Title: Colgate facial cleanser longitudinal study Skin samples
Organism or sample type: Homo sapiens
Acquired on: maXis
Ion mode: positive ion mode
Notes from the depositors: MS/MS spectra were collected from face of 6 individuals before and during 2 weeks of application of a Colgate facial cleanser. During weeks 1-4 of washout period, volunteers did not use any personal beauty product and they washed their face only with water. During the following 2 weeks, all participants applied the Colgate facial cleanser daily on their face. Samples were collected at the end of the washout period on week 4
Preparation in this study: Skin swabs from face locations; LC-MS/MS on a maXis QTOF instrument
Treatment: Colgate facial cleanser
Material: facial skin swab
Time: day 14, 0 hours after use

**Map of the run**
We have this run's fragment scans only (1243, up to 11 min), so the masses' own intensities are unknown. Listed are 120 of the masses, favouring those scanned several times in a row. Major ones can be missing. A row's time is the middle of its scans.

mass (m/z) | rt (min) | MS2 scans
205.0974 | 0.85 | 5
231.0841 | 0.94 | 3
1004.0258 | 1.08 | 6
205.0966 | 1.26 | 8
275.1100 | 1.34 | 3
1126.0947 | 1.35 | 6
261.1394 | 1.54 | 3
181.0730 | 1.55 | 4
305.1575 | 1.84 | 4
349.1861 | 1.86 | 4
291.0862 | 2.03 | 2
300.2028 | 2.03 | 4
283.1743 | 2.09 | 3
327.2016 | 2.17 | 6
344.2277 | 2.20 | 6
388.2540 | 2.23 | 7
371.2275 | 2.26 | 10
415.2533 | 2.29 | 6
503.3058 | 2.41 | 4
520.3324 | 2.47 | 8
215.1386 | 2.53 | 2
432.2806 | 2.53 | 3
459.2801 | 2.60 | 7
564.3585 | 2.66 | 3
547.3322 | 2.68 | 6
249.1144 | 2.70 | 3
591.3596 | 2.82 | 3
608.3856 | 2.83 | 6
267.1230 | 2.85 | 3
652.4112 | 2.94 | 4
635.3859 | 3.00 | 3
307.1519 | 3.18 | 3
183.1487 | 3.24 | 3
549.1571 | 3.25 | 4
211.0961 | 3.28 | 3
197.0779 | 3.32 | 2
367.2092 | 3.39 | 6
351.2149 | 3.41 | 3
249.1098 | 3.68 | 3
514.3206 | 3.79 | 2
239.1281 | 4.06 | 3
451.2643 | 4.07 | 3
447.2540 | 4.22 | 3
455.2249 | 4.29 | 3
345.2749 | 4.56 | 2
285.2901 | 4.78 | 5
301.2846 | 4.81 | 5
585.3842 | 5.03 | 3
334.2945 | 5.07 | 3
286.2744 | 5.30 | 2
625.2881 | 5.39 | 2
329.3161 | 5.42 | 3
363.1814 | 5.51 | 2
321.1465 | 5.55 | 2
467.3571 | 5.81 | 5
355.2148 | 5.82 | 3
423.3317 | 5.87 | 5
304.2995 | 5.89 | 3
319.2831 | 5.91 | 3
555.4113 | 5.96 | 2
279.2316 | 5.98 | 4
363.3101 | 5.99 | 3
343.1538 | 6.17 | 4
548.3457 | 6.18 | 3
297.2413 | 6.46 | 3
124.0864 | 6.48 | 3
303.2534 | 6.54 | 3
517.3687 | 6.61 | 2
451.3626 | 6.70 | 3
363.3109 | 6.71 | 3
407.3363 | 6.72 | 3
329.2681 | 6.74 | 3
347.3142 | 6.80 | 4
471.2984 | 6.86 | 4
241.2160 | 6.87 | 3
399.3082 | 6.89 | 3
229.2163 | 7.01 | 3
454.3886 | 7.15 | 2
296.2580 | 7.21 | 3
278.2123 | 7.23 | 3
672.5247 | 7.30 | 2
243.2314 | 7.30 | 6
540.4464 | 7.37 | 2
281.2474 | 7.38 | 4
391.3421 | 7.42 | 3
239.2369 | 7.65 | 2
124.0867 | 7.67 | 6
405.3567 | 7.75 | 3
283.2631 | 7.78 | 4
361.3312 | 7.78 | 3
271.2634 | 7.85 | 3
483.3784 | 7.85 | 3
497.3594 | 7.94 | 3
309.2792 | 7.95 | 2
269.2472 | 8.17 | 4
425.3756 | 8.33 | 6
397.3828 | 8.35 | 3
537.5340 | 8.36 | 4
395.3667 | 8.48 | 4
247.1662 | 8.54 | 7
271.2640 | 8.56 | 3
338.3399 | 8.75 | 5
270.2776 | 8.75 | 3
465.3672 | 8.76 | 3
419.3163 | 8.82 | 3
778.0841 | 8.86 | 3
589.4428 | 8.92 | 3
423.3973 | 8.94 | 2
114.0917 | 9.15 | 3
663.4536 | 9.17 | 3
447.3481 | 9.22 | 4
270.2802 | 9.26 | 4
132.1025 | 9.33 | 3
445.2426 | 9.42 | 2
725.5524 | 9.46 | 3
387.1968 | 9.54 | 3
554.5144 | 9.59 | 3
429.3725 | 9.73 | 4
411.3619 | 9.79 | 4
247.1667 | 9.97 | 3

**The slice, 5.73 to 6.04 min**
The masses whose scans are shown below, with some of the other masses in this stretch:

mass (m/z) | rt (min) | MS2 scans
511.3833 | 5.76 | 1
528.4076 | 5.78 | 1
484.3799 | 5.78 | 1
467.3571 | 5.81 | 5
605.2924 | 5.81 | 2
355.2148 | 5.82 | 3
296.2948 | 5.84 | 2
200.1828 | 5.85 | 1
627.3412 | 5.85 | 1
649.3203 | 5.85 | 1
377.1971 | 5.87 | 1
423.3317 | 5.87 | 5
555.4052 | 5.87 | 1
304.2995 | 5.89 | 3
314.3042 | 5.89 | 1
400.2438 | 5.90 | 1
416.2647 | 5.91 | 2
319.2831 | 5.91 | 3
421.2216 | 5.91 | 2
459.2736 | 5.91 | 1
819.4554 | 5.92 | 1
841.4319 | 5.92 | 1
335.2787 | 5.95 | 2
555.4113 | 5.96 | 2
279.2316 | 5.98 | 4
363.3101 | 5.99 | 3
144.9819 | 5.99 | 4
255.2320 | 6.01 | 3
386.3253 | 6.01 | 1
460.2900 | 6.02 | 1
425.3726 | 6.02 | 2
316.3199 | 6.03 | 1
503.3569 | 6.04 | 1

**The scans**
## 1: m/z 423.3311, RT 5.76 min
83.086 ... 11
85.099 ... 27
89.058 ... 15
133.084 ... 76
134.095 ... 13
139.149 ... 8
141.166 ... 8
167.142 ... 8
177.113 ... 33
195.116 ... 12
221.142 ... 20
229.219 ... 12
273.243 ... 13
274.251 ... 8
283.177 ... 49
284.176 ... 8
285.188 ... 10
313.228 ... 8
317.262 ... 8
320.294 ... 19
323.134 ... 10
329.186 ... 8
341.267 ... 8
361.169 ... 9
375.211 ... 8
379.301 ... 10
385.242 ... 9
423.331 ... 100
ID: Tentative composition C22H47O7+.

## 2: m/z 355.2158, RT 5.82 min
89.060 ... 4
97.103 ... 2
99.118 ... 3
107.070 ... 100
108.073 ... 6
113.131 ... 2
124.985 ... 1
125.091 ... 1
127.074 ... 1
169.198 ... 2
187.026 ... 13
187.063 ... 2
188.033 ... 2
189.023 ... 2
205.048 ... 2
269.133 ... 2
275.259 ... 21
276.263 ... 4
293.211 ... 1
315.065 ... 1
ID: [M+H]+ of C16H34O6S; probably 2-(2-dodecoxyethoxy)ethyl hydrogen sulfate, CCCCCCCCCCCCOCCOCCOS(=O)(=O)O or a near isomer. Class: Organic sulfuric acids and derivatives.
Peak formulas, by exact mass:
  89.060 = C4H9O2+
  107.070 = C4H11O3+
  187.026 = C4H11O6S+
  275.259 = C16H35O3+ loss of SO3

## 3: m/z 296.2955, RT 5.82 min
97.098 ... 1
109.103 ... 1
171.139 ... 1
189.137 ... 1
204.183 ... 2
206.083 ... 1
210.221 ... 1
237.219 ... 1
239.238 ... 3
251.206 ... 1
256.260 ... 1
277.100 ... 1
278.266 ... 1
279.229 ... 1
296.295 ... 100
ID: Tentative composition C19H38NO+. This scan alone may not settle the call.

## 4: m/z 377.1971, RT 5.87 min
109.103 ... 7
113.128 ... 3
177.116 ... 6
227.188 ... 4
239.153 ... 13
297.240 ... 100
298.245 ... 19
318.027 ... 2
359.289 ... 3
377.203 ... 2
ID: Comes out with scan 2, and the two masses fit one molecule, C16H34O6S, as [M+H]+ there and [M+Na]+ here. The ion is then C16H34NaO6S+.
Peak formulas, by exact mass:
  297.240 = C16H34NaO3+ loss of SO3
Structure candidates for C16H34O6S [M+Na]+, most likely first:
  2-(2-dodecoxyethoxy)ethyl hydrogen sulfate, CCCCCCCCCCCCOCCOCCOS(=O)(=O)O 42%
  not listed 58%

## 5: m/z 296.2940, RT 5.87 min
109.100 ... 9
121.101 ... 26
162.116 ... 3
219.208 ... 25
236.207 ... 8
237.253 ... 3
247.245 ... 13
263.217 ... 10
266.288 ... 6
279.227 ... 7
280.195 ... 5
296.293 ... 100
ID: Tentative composition C19H38NO+.

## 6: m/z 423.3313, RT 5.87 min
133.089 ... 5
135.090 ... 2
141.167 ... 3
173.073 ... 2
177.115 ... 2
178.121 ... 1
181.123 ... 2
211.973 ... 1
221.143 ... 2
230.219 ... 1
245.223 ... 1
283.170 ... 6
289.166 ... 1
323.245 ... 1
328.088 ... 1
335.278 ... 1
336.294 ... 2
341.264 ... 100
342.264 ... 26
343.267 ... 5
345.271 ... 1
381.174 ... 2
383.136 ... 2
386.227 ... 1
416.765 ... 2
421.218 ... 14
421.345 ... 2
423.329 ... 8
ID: Tentative composition C22H47O7+. This scan alone may not settle the call. Much of the strong signal is not assigned to this ion.

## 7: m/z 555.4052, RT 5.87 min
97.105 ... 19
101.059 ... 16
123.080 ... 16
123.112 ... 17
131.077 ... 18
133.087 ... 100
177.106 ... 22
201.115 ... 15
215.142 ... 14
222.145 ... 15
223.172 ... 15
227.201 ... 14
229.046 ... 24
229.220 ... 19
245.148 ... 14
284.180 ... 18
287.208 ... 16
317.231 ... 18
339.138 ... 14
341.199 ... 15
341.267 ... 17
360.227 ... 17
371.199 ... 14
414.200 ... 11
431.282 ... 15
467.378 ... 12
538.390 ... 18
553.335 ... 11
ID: Tentative composition C28H59O10+. This scan alone may not settle the call. Much of the strong signal is not assigned to this ion.

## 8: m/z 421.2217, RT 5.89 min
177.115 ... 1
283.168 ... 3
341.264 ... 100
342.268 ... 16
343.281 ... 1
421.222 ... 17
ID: Tentatively 2-[2-(2-dodecoxyethoxy)ethoxy]ethyl hydrogen sulfate, CCCCCCCCCCCCOCCOCCOCCOS(=O)(=O)O or a related isomer (C18H38O7S, [M+Na]+).
Peak formulas, by exact mass:
  341.264 = C18H38NaO4+ loss of SO3
  421.222 = C18H38NaO7S+ precursor

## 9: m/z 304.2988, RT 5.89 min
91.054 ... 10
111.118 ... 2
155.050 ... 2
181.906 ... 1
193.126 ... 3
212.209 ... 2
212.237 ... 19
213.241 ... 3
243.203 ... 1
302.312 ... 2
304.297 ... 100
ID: [M]+ of C21H38N: Benzododecinium, CCCCCCCCCCCC[N+](C)(C)Cc1ccccc1, or an isomer much like it. Class: Benzene and substituted derivatives.
Peak formulas, by exact mass:
  91.054 = C7H7+
  111.118 = C8H15+
  212.237 = C14H30N+ loss of C7H8
  304.297 = C21H38N+ precursor

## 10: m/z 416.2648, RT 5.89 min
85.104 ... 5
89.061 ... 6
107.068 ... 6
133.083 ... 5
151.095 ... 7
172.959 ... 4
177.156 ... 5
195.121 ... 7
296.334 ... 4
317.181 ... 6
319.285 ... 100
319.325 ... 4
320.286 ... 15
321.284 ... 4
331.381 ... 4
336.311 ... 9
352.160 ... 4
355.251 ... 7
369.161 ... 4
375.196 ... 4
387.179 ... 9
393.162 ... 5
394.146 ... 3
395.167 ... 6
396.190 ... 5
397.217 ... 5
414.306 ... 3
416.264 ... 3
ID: Elutes with scan 8, and together they fit one molecule, C18H38O7S, as [M+Na]+ there and [M+NH4]+ here. [M+NH4]+ of C18H38O7S; probably 2-[2-(2-dodecoxyethoxy)ethoxy]ethyl hydrogen sulfate, CCCCCCCCCCCCOCCOCCOCCOS(=O)(=O)O or a near isomer. This scan alone may not settle the call.
Peak formulas, by exact mass:
  151.095 = C6H15O4+
  319.285 = C18H39O4+ loss of H3NO3S
  416.264 = C18H42NO7S+ precursor

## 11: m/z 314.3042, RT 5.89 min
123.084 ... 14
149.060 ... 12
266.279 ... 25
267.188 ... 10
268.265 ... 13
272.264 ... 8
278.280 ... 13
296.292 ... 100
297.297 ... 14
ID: The ion is C19H40NO2+. This scan alone may not settle the call.

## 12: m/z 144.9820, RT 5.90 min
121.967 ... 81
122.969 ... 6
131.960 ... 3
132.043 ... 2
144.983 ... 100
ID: Reads as inorganic or metal-containing ion.

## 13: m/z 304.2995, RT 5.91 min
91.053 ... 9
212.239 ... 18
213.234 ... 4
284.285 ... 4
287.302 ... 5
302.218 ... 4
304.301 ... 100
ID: The ion is C21H38N+. This scan alone may not settle the call.

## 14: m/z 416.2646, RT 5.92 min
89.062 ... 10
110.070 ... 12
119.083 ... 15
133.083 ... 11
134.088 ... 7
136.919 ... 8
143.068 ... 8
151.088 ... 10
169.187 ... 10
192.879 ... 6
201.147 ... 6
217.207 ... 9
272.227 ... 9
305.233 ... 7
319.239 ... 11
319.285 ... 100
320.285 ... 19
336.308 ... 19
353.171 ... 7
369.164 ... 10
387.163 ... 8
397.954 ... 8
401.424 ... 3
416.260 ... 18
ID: Appears at about the same time as scan 8, and together they fit one molecule, C18H38O7S, as [M+Na]+ there and [M+NH4]+ here. Tentatively 2-[2-(2-dodecoxyethoxy)ethoxy]ethyl hydrogen sulfate, CCCCCCCCCCCCOCCOCCOCCOS(=O)(=O)O or a related isomer (C18H38O7S, [M+NH4]+). This scan alone may not settle the call.
Peak formulas, by exact mass:
  201.147 = C11H21O3+
  305.233 = C16H33O5+
  319.285 = C18H39O4+ loss of H3NO3S

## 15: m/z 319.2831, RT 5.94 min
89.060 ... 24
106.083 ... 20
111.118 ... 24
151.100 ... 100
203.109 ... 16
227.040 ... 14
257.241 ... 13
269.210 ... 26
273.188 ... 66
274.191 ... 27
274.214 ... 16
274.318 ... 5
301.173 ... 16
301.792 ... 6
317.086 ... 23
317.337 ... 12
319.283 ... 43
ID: The ion is C18H39O4+. This scan alone may not settle the call. Much of the strong signal is not assigned to this ion.

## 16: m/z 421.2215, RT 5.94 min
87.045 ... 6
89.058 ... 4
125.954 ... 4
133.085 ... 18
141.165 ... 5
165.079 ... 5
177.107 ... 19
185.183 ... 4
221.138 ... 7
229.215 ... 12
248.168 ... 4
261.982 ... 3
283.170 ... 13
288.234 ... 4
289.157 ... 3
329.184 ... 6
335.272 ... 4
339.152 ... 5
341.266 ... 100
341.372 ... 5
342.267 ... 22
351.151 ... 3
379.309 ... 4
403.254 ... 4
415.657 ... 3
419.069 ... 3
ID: Appears at about the same time as scan 10, and together they fit one molecule, C18H38O7S, as [M+NH4]+ there and [M+Na]+ here. So this ion is probably C18H38NaO7S+.
Peak formulas, by exact mass:
  87.045 = C4H7O2+
  133.085 = C6H13O3+
  141.165 = C10H21+
  221.138 = C10H21O5+
  229.215 = C14H29O2+
  341.266 = C18H38NaO4+ loss of SO3
Structure candidates for C18H38O7S [M+Na]+, most likely first:
  2-[2-(2-dodecoxyethoxy)ethoxy]ethyl hydrogen sulfate, CCCCCCCCCCCCOCCOCCOCCOS(=O)(=O)O 38%
  not listed 62%

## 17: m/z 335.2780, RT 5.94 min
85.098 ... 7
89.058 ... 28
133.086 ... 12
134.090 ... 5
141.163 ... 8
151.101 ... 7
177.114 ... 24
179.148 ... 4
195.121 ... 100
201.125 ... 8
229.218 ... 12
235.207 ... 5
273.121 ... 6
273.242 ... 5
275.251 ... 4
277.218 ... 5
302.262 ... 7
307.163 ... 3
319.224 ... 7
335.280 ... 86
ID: Likely formula C18H38O5 ([M+H]+, ion C18H39O5+). Class: Organooxygen compounds. This scan alone may not settle the call.
Peak formulas, by exact mass:
  141.163 = C10H21+
  195.121 = C8H19O5+
  235.207 = C16H27O+
  273.242 = C16H33O3+ loss of C2H6O2
  335.280 = C18H39O5+ precursor
Structure candidates for C18H38O5 [M+H]+, most likely first:
  2-[2-[2-(2-decoxyethoxy)ethoxy]ethoxy]ethanol, CCCCCCCCCCOCCOCCOCCOCCO 37%
  2-[2-[2-[2-(2-methylnonoxy)ethoxy]ethoxy]ethoxy]ethanol, CCCCCCCC(C)COCCOCCOCCOCCO 4%
  2-[2-[2-[2-(3-methylnonoxy)ethoxy]ethoxy]ethoxy]ethanol, CCCCCCC(C)CCOCCOCCOCCOCCO 3%
  not listed 56%

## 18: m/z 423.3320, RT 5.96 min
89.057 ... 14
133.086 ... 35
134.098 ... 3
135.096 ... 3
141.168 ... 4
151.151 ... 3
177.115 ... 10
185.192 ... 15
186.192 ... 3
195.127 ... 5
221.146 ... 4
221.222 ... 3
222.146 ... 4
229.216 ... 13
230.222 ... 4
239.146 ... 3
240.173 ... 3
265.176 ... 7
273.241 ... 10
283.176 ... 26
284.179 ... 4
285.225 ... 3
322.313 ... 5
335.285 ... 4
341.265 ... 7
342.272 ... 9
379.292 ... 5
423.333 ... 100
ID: Tentative composition C22H47O7+. This scan alone may not settle the call.

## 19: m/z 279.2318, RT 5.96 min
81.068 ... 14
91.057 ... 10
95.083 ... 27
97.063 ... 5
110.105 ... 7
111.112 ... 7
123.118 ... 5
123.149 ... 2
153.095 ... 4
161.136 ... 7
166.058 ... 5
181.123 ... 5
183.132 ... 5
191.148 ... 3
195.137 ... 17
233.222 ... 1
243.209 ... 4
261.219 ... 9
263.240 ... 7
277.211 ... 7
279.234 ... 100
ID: Likely formula C18H30O2 ([M+H]+, ion C18H31O2+).

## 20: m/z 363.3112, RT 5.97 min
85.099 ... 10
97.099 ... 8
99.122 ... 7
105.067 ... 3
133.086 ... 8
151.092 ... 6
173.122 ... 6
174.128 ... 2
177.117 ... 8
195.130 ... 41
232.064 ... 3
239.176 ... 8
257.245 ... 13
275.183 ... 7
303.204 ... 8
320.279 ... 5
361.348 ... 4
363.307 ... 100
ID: Tentative composition C20H43O5+.

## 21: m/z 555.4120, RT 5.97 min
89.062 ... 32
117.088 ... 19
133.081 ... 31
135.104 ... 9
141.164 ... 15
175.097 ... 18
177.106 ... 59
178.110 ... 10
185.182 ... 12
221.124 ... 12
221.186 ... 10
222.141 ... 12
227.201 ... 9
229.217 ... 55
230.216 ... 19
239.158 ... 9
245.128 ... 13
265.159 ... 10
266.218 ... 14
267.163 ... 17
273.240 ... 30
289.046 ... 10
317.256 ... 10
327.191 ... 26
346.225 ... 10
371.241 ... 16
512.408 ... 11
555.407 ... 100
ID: The ion is C28H59O10+. This scan alone may not settle the call. Much of the strong signal is not assigned to this ion.

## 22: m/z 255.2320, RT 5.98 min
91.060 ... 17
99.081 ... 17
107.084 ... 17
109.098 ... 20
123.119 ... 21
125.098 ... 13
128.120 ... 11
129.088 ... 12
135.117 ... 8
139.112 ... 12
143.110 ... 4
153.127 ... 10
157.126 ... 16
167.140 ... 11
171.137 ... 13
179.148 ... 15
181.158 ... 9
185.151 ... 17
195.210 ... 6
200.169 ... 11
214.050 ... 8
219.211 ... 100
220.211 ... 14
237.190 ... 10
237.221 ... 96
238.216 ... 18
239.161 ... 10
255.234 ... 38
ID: Likely formula C16H30O2 ([M+H]+, ion C16H31O2+). Class: Lactones.
Peak formulas, by exact mass:
  99.081 = C6H11O+
  135.117 = C10H15+
  139.112 = C9H15O+
  153.127 = C10H17O+
  171.137 = C10H19O2+ loss of C6H12
  181.158 = C12H21O+ loss of C4H10O
  195.210 = C14H27+ loss of C2H4O2
  219.211 = C16H27+ loss of 2 H2O
  237.221 = C16H29O+ loss of H2O
  255.234 = C16H31O2+ precursor
Structure candidates for C16H30O2 [M+H]+, most likely first:
  5-Dodecyldihydro-2(3H)-furanone, CCCCCCCCCCCCC1CCC(=O)O1 18%
  not listed 82%

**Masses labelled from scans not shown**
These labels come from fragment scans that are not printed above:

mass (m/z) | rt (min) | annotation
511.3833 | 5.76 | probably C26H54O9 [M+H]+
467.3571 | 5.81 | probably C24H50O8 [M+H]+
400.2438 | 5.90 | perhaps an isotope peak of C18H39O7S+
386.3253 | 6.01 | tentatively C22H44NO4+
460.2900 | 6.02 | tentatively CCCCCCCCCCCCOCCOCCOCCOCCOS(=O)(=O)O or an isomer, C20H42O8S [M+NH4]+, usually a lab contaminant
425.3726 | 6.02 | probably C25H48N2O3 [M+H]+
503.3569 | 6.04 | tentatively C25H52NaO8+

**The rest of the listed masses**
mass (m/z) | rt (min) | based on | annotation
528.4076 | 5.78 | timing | probably [M+NH4]+ of the molecule that gives 511.3833 (C26H54O9)
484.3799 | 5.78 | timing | probably [M+NH4]+ of the molecule that gives 467.3571 (C24H50O8)
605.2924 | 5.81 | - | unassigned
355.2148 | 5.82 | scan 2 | likely 2-(2-dodecoxyethoxy)ethyl hydrogen sulfate or an isomer, C16H34O6S [M+H]+, usually a lab contaminant
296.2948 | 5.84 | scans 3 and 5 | tentatively C19H38NO+
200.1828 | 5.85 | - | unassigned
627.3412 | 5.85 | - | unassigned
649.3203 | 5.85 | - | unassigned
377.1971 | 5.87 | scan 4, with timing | probably [M+Na]+ of the molecule that gives 355.2148 (likely 2-(2-dodecoxyethoxy)ethyl hydrogen sulfate or an isomer), usually a lab contaminant
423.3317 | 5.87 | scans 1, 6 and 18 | tentatively C22H47O7+
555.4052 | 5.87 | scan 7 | tentatively C28H59O10+ (the spectrum may be mixed)
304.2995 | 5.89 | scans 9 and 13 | Benzododecinium or an isomer, C21H38N [M]+, usually a lab contaminant
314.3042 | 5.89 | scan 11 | probably C19H40NO2+
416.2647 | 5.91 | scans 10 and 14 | likely 2-[2-(2-dodecoxyethoxy)ethoxy]ethyl hydrogen sulfate or an isomer, C18H38O7S [M+NH4]+, usually a lab contaminant
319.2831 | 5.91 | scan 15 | probably C18H39O4+ (the spectrum may be mixed)
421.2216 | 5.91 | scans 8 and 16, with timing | probably [M+Na]+ of the molecule that gives 416.2647 (C18H38O7S), usually a lab contaminant
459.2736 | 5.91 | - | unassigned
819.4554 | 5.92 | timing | probably [2M+Na]+ of the molecule that gives 416.2647 (C18H38O7S), usually a lab contaminant
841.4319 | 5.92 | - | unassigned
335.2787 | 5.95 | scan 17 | probably C18H38O5 [M+H]+
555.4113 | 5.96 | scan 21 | probably C28H59O10+ (the spectrum may be mixed)
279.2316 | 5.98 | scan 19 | probably C18H30O2 [M+H]+
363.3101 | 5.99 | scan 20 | tentatively C20H43O5+
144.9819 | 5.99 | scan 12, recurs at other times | probably an inorganic or metal-containing ion (perhaps background, or a peak's tail)
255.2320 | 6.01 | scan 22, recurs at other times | probably C16H30O2 [M+H]+ (perhaps background, or a peak's tail)
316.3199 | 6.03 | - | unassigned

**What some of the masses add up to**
- At 5.76 min, 2 masses probably come from one molecule, C26H54O9: 511.3833 [M+H]+ and 528.4076 [M+NH4]+.
- At 5.81 min, 2 masses probably come from one molecule, C24H50O8: 467.3571 [M+H]+ and 484.3799 [M+NH4]+.
- At 5.82 min, 2 masses probably come from one molecule, likely 2-(2-dodecoxyethoxy)ethyl hydrogen sulfate or an isomer (C16H34O6S), usually a lab contaminant: 355.2148 [M+H]+ and 377.1971 [M+Na]+.
- At 5.91 min, 3 masses probably come from one molecule, likely 2-[2-(2-dodecoxyethoxy)ethoxy]ethyl hydrogen sulfate or an isomer (C18H38O7S), usually a lab contaminant: 416.2647 [M+NH4]+, 421.2216 [M+Na]+ and 819.4554 [2M+Na]+.